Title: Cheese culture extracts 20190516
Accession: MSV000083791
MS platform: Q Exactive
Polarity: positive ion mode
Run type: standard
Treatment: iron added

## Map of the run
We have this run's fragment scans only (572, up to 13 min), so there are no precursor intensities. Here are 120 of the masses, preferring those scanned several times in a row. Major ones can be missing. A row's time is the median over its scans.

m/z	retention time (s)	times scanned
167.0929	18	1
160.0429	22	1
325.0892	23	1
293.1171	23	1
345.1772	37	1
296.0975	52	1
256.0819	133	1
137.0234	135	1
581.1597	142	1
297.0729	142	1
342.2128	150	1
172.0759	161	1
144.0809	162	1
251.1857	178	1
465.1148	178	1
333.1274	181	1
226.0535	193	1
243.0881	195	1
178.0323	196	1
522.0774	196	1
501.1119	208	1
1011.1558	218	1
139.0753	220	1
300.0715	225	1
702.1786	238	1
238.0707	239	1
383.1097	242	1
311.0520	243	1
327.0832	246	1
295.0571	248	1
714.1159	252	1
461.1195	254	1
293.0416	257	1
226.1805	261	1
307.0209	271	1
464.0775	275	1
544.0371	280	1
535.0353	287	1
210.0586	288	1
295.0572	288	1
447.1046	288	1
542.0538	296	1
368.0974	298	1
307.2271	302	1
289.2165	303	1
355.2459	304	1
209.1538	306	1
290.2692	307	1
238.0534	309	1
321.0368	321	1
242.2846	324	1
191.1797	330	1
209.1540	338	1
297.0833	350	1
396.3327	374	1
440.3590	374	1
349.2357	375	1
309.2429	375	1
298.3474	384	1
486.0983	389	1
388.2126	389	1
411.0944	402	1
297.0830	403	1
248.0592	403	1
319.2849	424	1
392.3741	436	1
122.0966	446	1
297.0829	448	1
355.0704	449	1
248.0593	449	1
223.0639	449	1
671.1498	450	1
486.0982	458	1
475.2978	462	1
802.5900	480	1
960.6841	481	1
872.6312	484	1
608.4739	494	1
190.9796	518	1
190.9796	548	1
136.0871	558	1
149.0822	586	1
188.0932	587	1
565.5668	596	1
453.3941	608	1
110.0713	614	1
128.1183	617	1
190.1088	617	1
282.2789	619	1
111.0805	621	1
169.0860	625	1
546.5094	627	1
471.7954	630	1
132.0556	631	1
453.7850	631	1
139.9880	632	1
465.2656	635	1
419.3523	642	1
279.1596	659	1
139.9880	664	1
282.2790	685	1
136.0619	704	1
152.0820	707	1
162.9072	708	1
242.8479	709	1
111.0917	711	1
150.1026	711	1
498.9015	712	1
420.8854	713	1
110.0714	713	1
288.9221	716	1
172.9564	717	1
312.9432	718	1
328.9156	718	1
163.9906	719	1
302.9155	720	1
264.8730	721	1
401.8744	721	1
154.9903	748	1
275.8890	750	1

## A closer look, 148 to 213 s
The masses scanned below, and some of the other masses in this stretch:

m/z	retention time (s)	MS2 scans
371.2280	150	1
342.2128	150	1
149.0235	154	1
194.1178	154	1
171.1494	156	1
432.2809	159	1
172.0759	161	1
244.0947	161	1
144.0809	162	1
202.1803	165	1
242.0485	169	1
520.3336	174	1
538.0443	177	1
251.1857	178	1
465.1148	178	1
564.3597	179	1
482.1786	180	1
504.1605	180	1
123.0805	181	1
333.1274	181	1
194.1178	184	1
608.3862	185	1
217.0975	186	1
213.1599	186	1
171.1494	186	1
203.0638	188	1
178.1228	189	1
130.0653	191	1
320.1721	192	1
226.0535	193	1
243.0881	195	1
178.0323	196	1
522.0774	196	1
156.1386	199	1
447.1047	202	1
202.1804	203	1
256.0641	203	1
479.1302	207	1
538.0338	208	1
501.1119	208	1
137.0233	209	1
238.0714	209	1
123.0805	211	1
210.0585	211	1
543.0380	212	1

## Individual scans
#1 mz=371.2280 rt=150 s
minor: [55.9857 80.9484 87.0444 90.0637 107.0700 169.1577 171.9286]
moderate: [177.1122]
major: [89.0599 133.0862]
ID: Octaethylene glycol, OCCOCCOCCOCCOCCOCCOCCOCCO; C16H34O9, [M+H]+. No standard was run. Estimated probability 0.92. Likely class: Organooxygen compounds.
Possible structures for C16H34O9 [M+H]+ (probability):
Octaethylene glycol, OCCOCCOCCOCCOCCOCCOCCOCCO, p=0.92
something else, p=0.08
Peak formulas, by exact mass:
177.1122 = C8H17O4+ (piece *CCOCCOCCOCCO)
133.0862 = C6H13O3+ (piece *CCOCCOCCO)
89.0599 = C4H9O2+ (piece *CCOCCO)

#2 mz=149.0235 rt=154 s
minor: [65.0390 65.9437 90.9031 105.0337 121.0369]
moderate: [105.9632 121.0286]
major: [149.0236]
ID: Composition C8H5O3+; not identified further. Estimated probability 1.00.
Peak formulas, by exact mass:
149.0236 = precursor
121.0286 = C7H5O2+ (loss of CO)
105.0337 = C7H5O+ (loss of CO2)
65.0390 = C5H5+ (loss of C3O3)

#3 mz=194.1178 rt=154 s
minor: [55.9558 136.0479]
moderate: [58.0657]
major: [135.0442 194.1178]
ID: Ion C11H16NO2+, likely [M+H]+ of C11H15NO2; structure open. Estimated probability 0.91.
Possible structures for C11H15NO2 [M+H]+ (probability):
1,3-Benzodioxolylbutanamine, CCC(N)Cc1ccc2c(c1)OCO2, p=0.26
3-[[ethyl(methyl)amino]methyl]benzoic acid, CCN(C)Cc1cccc(C(=O)O)c1, p=0.05
something else, p=0.69
Peak formulas, by exact mass:
194.1178 = precursor
135.0442 = C8H7O2+ (loss of C3H9N)
58.0657 = C3H8N+

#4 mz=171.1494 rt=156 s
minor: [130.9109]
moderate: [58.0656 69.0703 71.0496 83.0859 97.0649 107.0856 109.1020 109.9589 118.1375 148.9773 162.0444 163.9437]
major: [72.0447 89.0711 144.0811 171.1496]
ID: [M+H]+ of C9H18N2O; a weak lead is 3-Cyclohexyl-1,1-dimethylurea, CN(C)C(=O)NC1CCCCC1 or something close to it. Estimated probability 0.53.
Possible structures for C9H18N2O [M+H]+ (probability):
3-Cyclohexyl-1,1-dimethylurea, CN(C)C(=O)NC1CCCCC1, p=0.30
something else, p=0.70
Peak formulas, by exact mass:
171.1496 = precursor
109.1020 = C8H13+ (loss of CH6N2O)
107.0856 = C8H11+
97.0649 = C6H9O+ (loss of C3H10N2)
89.0711 = C3H9N2O+ (loss of C6H10)
83.0859 = C6H11+ (loss of C3H8N2O)
72.0447 = C3H6NO+ (loss of C6H13N)
71.0496 = C4H7O+
69.0703 = C5H9+
58.0656 = C3H8N+

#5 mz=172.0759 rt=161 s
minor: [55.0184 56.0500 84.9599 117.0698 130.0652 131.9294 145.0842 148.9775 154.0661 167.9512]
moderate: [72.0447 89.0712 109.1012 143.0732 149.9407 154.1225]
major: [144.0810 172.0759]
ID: Composition C11H10NO+; not identified further. Estimated probability 0.99.
Peak formulas, by exact mass:
172.0759 = precursor
144.0810 = C10H10N+ (loss of CO)
130.0652 = C9H8N+ (loss of C2H2O)
72.0447 = C3H6NO+

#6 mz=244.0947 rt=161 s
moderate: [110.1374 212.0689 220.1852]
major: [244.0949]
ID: Composition C12H15NNaO3+; not identified further. Estimated probability 0.91.
Peak formulas, by exact mass:
244.0949 = precursor
212.0689 = C11H11NNaO2+ (loss of CH4O)

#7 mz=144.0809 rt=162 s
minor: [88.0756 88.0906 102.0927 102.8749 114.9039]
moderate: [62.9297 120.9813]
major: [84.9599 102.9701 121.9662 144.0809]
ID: Ion formula probably C10H10N+. Some main peaks are unassigned, so the spectrum may be mixed.

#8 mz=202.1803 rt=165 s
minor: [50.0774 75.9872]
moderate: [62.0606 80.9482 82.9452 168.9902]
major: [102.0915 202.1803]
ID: Small ions: 102.0915 C5H12NO+, 62.0606 C2H8NO+. Candidate ion formulas, none certain: C11H24NO2+ 0.29.

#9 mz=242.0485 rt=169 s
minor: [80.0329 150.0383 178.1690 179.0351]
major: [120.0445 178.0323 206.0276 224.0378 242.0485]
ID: Ion C10H12NO4S+, likely [M+H]+ of C10H11NO4S; structure open. Estimated probability 0.98.
Possible structures for C10H11NO4S [M+H]+ (probability):
O=C(O)c1ccccc1NC(CS)C(=O)O (in silico), p=0.08
Oc1ccccc1C1=NC(O)(C(O)O)CS1 (in silico), p=0.04
something else, p=0.88
Peak formulas, by exact mass:
242.0485 = precursor
224.0378 = C10H10NO3S+ (loss of H2O)
206.0276 = C10H8NO2S+ (loss of 2 H2O)
178.0323 = C9H8NOS+ (loss of CH2O2 + H2O)
120.0445 = C7H6NO+

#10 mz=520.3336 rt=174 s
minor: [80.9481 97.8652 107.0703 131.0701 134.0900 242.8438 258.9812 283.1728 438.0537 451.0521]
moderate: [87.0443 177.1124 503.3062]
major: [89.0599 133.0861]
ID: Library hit: undecaethylene glycol; C22H46O12; [M+NH4]+; OCCOCCOCCOCCOCCOCCOCCOCCOCCOCCOCCO. (Organic oxygen compounds / Organooxygen compounds).
Peak formulas, by exact mass:
503.3062 = C22H47O12+ (loss of NH3)
177.1124 = C8H17O4+ (piece *CCOCCOCCOCCO)
133.0861 = C6H13O3+ (piece *CCOCCOCCO)
131.0701 = C6H11O3+
89.0599 = C4H9O2+ (piece *CCOCCO)
87.0443 = C4H7O2+

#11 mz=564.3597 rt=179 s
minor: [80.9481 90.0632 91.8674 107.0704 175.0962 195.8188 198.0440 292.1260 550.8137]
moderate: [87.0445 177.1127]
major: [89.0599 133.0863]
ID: [M+NH4]+ of C24H50O13. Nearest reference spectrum dodecaethylene glycol, OCCOCCOCCOCCOCCOCCOCCOCCOCCOCCOCCOCCO; the fit is partial, so an isomer is as likely. (Organic oxygen compounds / Organooxygen compounds).
Peak formulas, by exact mass:
177.1127 = C8H17O4+
175.0962 = C8H15O4+
133.0863 = C6H13O3+
89.0599 = C4H9O2+
87.0445 = C4H7O2+

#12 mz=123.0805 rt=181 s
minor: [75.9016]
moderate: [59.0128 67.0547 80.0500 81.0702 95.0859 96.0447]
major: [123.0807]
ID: Ion C8H11O+, likely [M+H]+ of C8H10O; structure open. Estimated probability 0.91.
Possible structures for C8H10O [M+H]+ (probability):
4-Ethylphenol, CCc1ccc(O)cc1, p=0.09
2-Phenylethanol, OCCc1ccccc1, p=0.04
2-Ethylphenol, CCc1ccccc1O, p=0.03
2-Methylbenzyl alcohol, Cc1ccccc1CO, p=0.03
something else, p=0.81
Peak formulas, by exact mass:
123.0807 = precursor
95.0859 = C7H11+ (loss of CO)
81.0702 = C6H9+ (loss of C2H2O)
67.0547 = C5H7+ (loss of C3H4O)

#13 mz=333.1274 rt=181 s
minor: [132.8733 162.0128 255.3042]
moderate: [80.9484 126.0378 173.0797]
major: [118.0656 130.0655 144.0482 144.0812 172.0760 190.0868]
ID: Candidate ion formulas, none certain: C17H21N2O3S+ 0.62. Top candidate: [M+H]+ of C17H20N2O3S. If C17H21N2O3S+: peaks explained: 190.0868 C11H12NO2+, 172.0760 C11H10NO+, 144.0812 C10H10N+, 144.0482 C6H10NOS+, 130.0655 C9H8N+, 126.0378 C6H8NS+, 118.0656 C8H8N+.

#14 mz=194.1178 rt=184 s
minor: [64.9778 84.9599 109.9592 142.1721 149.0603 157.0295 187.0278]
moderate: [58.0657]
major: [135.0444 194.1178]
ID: Composition C11H16NO2+; not identified further. Estimated probability 1.00.
Possible structures for C11H16NO2 [M]+ (probability):
(4-carboxyphenyl)methyl-trimethylazanium, C[N+](C)(C)Cc1ccc(C(=O)O)cc1, p=0.31
(3-carboxyphenyl)methyl-trimethylazanium, C[N+](C)(C)Cc1cccc(C(=O)O)c1, p=0.05
something else, p=0.64
Peak formulas, by exact mass:
194.1178 = precursor
135.0444 = C8H7O2+ (loss of C3H9N)
58.0657 = C3H8N+

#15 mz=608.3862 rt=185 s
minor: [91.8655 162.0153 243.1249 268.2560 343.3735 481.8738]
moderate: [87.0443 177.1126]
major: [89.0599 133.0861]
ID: HO-PEG13-OH, OCCOCCOCCOCCOCCOCCOCCOCCOCCOCCOCCOCCOCCO; C26H54O14, [M+NH4]+. No standard was run. Estimated probability 0.96. Likely class: Organooxygen compounds.
Possible structures for C26H54O14 [M+NH4]+ (probability):
HO-PEG13-OH, OCCOCCOCCOCCOCCOCCOCCOCCOCCOCCOCCOCCOCCO, p=0.96
something else, p=0.04
Peak formulas, by exact mass:
177.1126 = C8H17O4+ (piece *CCOCCOCCOCCO)
133.0861 = C6H13O3+ (piece *CCOCCOCCO)
89.0599 = C4H9O2+ (piece *CCOCCO)
87.0443 = C4H7O2+

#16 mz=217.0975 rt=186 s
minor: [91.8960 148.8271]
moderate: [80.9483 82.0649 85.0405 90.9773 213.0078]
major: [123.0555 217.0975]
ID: Ion C12H13N2O2+, likely [M+H]+ of C12H12N2O2; structure open. Estimated probability 0.81.
Possible structures for C12H12N2O2 [M+H]+ (probability):
Cc1cc(C(=O)Oc2ccccc2)nn1C (in silico), p=0.15
something else, p=0.85
Peak formulas, by exact mass:
217.0975 = precursor
123.0555 = C6H7N2O+ (loss of C6H6O)
85.0405 = C3H5N2O+
82.0649 = C5H8N+

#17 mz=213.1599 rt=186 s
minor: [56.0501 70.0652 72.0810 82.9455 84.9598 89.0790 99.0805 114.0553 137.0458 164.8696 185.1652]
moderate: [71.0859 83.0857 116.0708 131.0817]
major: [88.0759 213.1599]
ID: Ion C11H21N2O2+, likely [M+H]+ of C11H20N2O2; structure open. Estimated probability 0.94. Likely class: Oxazinanes.
Possible structures for C11H20N2O2 [M+H]+ (probability):
N-cyclohexylmorpholine-4-carboxamide, O=C(NC1CCCCC1)N1CCOCC1, p=0.24
something else, p=0.76
Peak formulas, by exact mass:
213.1599 = precursor
131.0817 = C5H11N2O2+ (loss of C6H10)
116.0708 = C5H10NO2+ (loss of C6H11N)
114.0553 = C5H8NO2+ (loss of C6H13N)
88.0759 = C4H10NO+
83.0857 = C6H11+
72.0810 = C4H10N+
71.0859 = C5H11+
56.0501 = C3H6N+

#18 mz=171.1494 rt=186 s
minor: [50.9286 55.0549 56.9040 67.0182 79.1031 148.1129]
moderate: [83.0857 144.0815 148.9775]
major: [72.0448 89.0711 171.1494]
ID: Ion C9H19N2O+, likely [M+H]+ of C9H18N2O; structure open. Estimated probability 0.88.
Possible structures for C9H18N2O [M+H]+ (probability):
3-Cyclohexyl-1,1-dimethylurea, CN(C)C(=O)NC1CCCCC1, p=0.14
something else, p=0.86
Peak formulas, by exact mass:
171.1494 = precursor
89.0711 = C3H9N2O+ (loss of C6H10)
83.0857 = C6H11+ (loss of C3H8N2O)
72.0448 = C3H6NO+ (loss of C6H13N)
67.0182 = C4H3O+
55.0549 = C4H7+

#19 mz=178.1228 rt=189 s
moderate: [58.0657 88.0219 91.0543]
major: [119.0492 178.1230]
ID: Composition C11H16NO+; not identified further. Estimated probability 1.00. Likely class: Benzene and substituted derivatives.
Possible structures for C11H16NO [M]+ (probability):
(3-formylphenyl)methyl-trimethylazanium, C[N+](C)(C)Cc1cccc(C=O)c1, p=0.18
(2-formylphenyl)methyl-trimethylazanium, C[N+](C)(C)Cc1ccccc1C=O, p=0.18
trimethyl(phenacyl)azanium, C[N+](C)(C)CC(=O)c1ccccc1, p=0.16
(4-formylphenyl)methyl-trimethylazanium, C[N+](C)(C)Cc1ccc(C=O)cc1, p=0.04
something else, p=0.44
Peak formulas, by exact mass:
178.1230 = precursor
119.0492 = C8H7O+ (loss of C3H9N)
91.0543 = C7H7+ (loss of C4H9NO)
58.0657 = C3H8N+

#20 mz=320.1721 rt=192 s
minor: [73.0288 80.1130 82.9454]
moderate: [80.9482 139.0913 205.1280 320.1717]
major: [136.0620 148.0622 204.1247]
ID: Ion C15H22N5O3+, likely [M+H]+ of C15H21N5O3; structure open. Estimated probability 0.98.
Peak formulas, by exact mass:
320.1717 = precursor
204.1247 = C10H14N5+
148.0622 = C6H6N5+
136.0620 = C5H6N5+
73.0288 = C3H5O2+

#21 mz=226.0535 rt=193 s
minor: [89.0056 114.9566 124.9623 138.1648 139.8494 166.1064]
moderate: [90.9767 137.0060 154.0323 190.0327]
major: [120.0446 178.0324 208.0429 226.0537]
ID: Ion C10H12NO3S+, likely [M+H]+ of C10H11NO3S; structure open. Estimated probability 0.95.
Possible structures for C10H11NO3S [M+H]+ (probability):
OCC1N=C(c2ccccc2O)SC1O (in silico), p=0.05
Oc1ccccc1C1=NC(C(O)O)CS1 (in silico), p=0.04
OCC1(O)CSC(c2ccccc2O)=N1 (in silico), p=0.03
something else, p=0.88
Peak formulas, by exact mass:
226.0537 = precursor
208.0429 = C10H10NO2S+ (loss of H2O)
190.0327 = C10H8NOS+ (loss of 2 H2O)
178.0324 = C9H8NOS+ (loss of CH4O2)
154.0323 = C7H8NOS+ (loss of C3H4O2)
137.0060 = C7H5OS+ (loss of C3H7NO2)
120.0446 = C7H6NO+
89.0056 = C3H5OS+

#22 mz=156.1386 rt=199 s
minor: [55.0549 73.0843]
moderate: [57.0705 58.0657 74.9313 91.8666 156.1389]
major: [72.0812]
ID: Composition C9H18NO+; not identified further. Estimated probability 0.99.
Possible structures (probability):
Imagabalin, CCCC(C)CC(N)CC(=O)O as [M+H-H2O]+, p=0.25
3-methyl-N-(2-methylprop-2-enyl)butanamide, C=C(C)CNC(=O)CC(C)C as [M+H]+, p=0.05
something else, p=0.70
Peak formulas, by exact mass:
156.1389 = precursor
72.0812 = C4H10N+ (loss of C5H8O)
58.0657 = C3H8N+ (loss of C6H10O)
57.0705 = C4H9+ (loss of C5H9NO)
55.0549 = C4H7+

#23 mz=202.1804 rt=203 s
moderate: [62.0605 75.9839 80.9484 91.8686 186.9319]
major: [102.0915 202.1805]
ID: Likely 4-Hydroxy-1-(2-hydroxyethyl)-2,2,6,6-tetramethylpiperidine, CC1(C)CC(O)CC(C)(C)N1CCO (C11H23NO2, [M+H]+). Estimated probability 0.82.
Possible structures for C11H23NO2 [M+H]+ (probability):
4-Hydroxy-1-(2-hydroxyethyl)-2,2,6,6-tetramethylpiperidine, CC1(C)CC(O)CC(C)(C)N1CCO, p=0.82
something else, p=0.18
Peak formulas, by exact mass:
202.1805 = precursor
102.0915 = C5H12NO+
62.0605 = C2H8NO+

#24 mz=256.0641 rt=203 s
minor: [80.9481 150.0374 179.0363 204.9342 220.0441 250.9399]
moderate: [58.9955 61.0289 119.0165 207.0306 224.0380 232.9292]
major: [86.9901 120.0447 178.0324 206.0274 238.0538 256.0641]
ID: Ion C11H14NO4S+, likely [M+H]+ of C11H13NO4S; structure open. Estimated probability 0.97.
Peak formulas, by exact mass:
256.0641 = precursor
238.0538 = C11H12NO3S+ (loss of H2O)
224.0380 = C10H10NO3S+ (loss of CH4O)
206.0274 = C10H8NO2S+
178.0324 = C9H8NOS+ (loss of C2H6O3)
120.0447 = C7H6NO+
119.0165 = C4H7O2S+
86.9901 = C3H3OS+
61.0289 = C2H5O2+
58.9955 = C2H3S+

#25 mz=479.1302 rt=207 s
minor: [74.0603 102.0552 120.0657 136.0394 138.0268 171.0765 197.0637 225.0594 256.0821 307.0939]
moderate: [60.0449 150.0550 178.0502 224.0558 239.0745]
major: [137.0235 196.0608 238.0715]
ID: Composition C21H23N2O11+; not identified further. Estimated probability 1.00. Likely class: Peptidomimetics.
Peak formulas, by exact mass:
238.0715 = C11H12NO5+
224.0558 = C10H10NO5+
196.0608 = C9H10NO4+
178.0502 = C9H8NO3+
150.0550 = C8H8NO2+
137.0235 = C7H5O3+
120.0657 = C4H10NO3+
60.0449 = C2H6NO+

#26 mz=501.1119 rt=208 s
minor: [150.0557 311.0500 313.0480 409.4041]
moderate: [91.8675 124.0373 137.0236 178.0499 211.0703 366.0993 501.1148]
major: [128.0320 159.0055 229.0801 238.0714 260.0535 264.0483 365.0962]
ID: Ion C21H22N2NaO11+, likely [M+Na]+ of C21H22N2O11; structure open. This ion alone may not settle the call. Estimated probability 0.93.
Peak formulas, by exact mass:
501.1148 = precursor
365.0962 = C14H18N2NaO8+
264.0483 = C10H11NNaO6+
260.0535 = C11H11NNaO5+
238.0714 = C11H12NO5+
229.0801 = C7H14N2NaO5+
211.0703 = C7H12N2NaO4+
178.0499 = C9H8NO3+
159.0055 = C7H4NaO3+
137.0236 = C7H5O3+
128.0320 = C3H7NNaO3+
124.0373 = C4H7NNaO2+

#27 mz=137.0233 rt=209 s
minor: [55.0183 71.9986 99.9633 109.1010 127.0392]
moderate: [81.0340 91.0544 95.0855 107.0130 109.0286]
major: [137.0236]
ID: Composition C7H5O3+; not identified further. Possibly formed in the source. Estimated probability 1.00.
Peak formulas, by exact mass:
137.0236 = precursor
109.0286 = C6H5O2+ (loss of CO)
81.0340 = C5H5O+ (loss of C2O2)
55.0183 = C3H3O+ (loss of C4H2O2)

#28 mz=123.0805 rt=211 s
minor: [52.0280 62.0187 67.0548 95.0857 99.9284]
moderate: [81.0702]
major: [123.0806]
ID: Ion C8H11O+, likely [M+H]+ of C8H10O; structure open. Estimated probability 0.94.
Possible structures for C8H10O [M+H]+ (probability):
4-Ethylphenol, CCc1ccc(O)cc1, p=0.09
2-Phenylethanol, OCCc1ccccc1, p=0.04
2-Ethylphenol, CCc1ccccc1O, p=0.03
2-Methylbenzyl alcohol, Cc1ccccc1CO, p=0.03
something else, p=0.81
Peak formulas, by exact mass:
123.0806 = precursor
95.0857 = C7H11+ (loss of CO)
81.0702 = C6H9+ (loss of C2H2O)
67.0548 = C5H7+ (loss of C3H4O)

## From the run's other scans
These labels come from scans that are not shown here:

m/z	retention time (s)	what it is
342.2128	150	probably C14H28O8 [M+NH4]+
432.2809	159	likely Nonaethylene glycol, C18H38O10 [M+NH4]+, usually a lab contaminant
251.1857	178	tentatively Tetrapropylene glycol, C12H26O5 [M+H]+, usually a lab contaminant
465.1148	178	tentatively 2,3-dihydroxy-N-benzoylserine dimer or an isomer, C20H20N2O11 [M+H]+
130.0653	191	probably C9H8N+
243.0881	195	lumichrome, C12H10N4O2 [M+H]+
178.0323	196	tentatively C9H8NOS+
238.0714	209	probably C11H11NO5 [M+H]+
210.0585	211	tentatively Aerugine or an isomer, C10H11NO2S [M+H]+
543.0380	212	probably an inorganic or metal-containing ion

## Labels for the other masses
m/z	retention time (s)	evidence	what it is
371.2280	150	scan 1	Octaethylene glycol, C16H34O9 [M+H]+, usually a lab contaminant
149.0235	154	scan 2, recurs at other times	C8H5O3+ (perhaps background, or a peak's tail)
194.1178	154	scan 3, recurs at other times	probably C11H15NO2 [M+H]+ (perhaps background, or a peak's tail)
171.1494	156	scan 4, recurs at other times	tentatively 3-Cyclohexyl-1,1-dimethylurea or an isomer, C9H18N2O [M+H]+ (perhaps background, or a peak's tail)
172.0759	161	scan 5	C11H10NO+
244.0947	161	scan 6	C12H15NNaO3+
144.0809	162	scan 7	tentatively C10H10N+ (the spectrum may be mixed)
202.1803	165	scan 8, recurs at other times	no label (perhaps background, or a peak's tail)
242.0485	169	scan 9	probably C10H11NO4S [M+H]+
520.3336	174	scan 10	putatively undecaethylene glycol, C22H46O12 [M+NH4]+, usually a lab contaminant
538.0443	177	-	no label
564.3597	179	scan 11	tentatively dodecaethylene glycol or an isomer, C24H50O13 [M+NH4]+, usually a lab contaminant
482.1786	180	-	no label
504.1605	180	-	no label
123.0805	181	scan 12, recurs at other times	probably C8H10O [M+H]+ (perhaps background, or a peak's tail)
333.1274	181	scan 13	no label
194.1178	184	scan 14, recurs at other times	C11H16NO2+ (perhaps background, or a peak's tail)
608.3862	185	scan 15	HO-PEG13-OH, C26H54O14 [M+NH4]+, usually a lab contaminant
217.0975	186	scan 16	probably C12H12N2O2 [M+H]+
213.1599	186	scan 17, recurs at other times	probably C11H20N2O2 [M+H]+ (perhaps background, or a peak's tail)
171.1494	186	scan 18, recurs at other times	probably C9H18N2O [M+H]+ (perhaps background, or a peak's tail)
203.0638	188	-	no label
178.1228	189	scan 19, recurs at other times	C11H16NO+ (perhaps background, or a peak's tail)
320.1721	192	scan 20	probably C15H21N5O3 [M+H]+
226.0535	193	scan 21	probably C10H11NO3S [M+H]+
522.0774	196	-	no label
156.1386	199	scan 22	C9H18NO+
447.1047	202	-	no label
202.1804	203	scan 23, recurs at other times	likely 4-Hydroxy-1-(2-hydroxyethyl)-2,2,6,6-tetramethylpiperidine, C11H23NO2 [M+H]+, usually a lab contaminant (perhaps background, or a peak's tail)
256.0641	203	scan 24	probably C11H13NO4S [M+H]+
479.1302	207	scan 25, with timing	probably [M+H]+ of the molecule that gives 501.1119 (C21H22N2O11)
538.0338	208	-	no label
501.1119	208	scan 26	probably C21H22N2O11 [M+Na]+
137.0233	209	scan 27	C7H5O3+
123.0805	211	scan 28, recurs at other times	probably C8H10O [M+H]+ (perhaps background, or a peak's tail)

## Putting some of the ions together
- At 208 s, 2 masses probably come from one molecule, C21H22N2O11: 501.1119 [M+Na]+ and 479.1302 [M+H]+.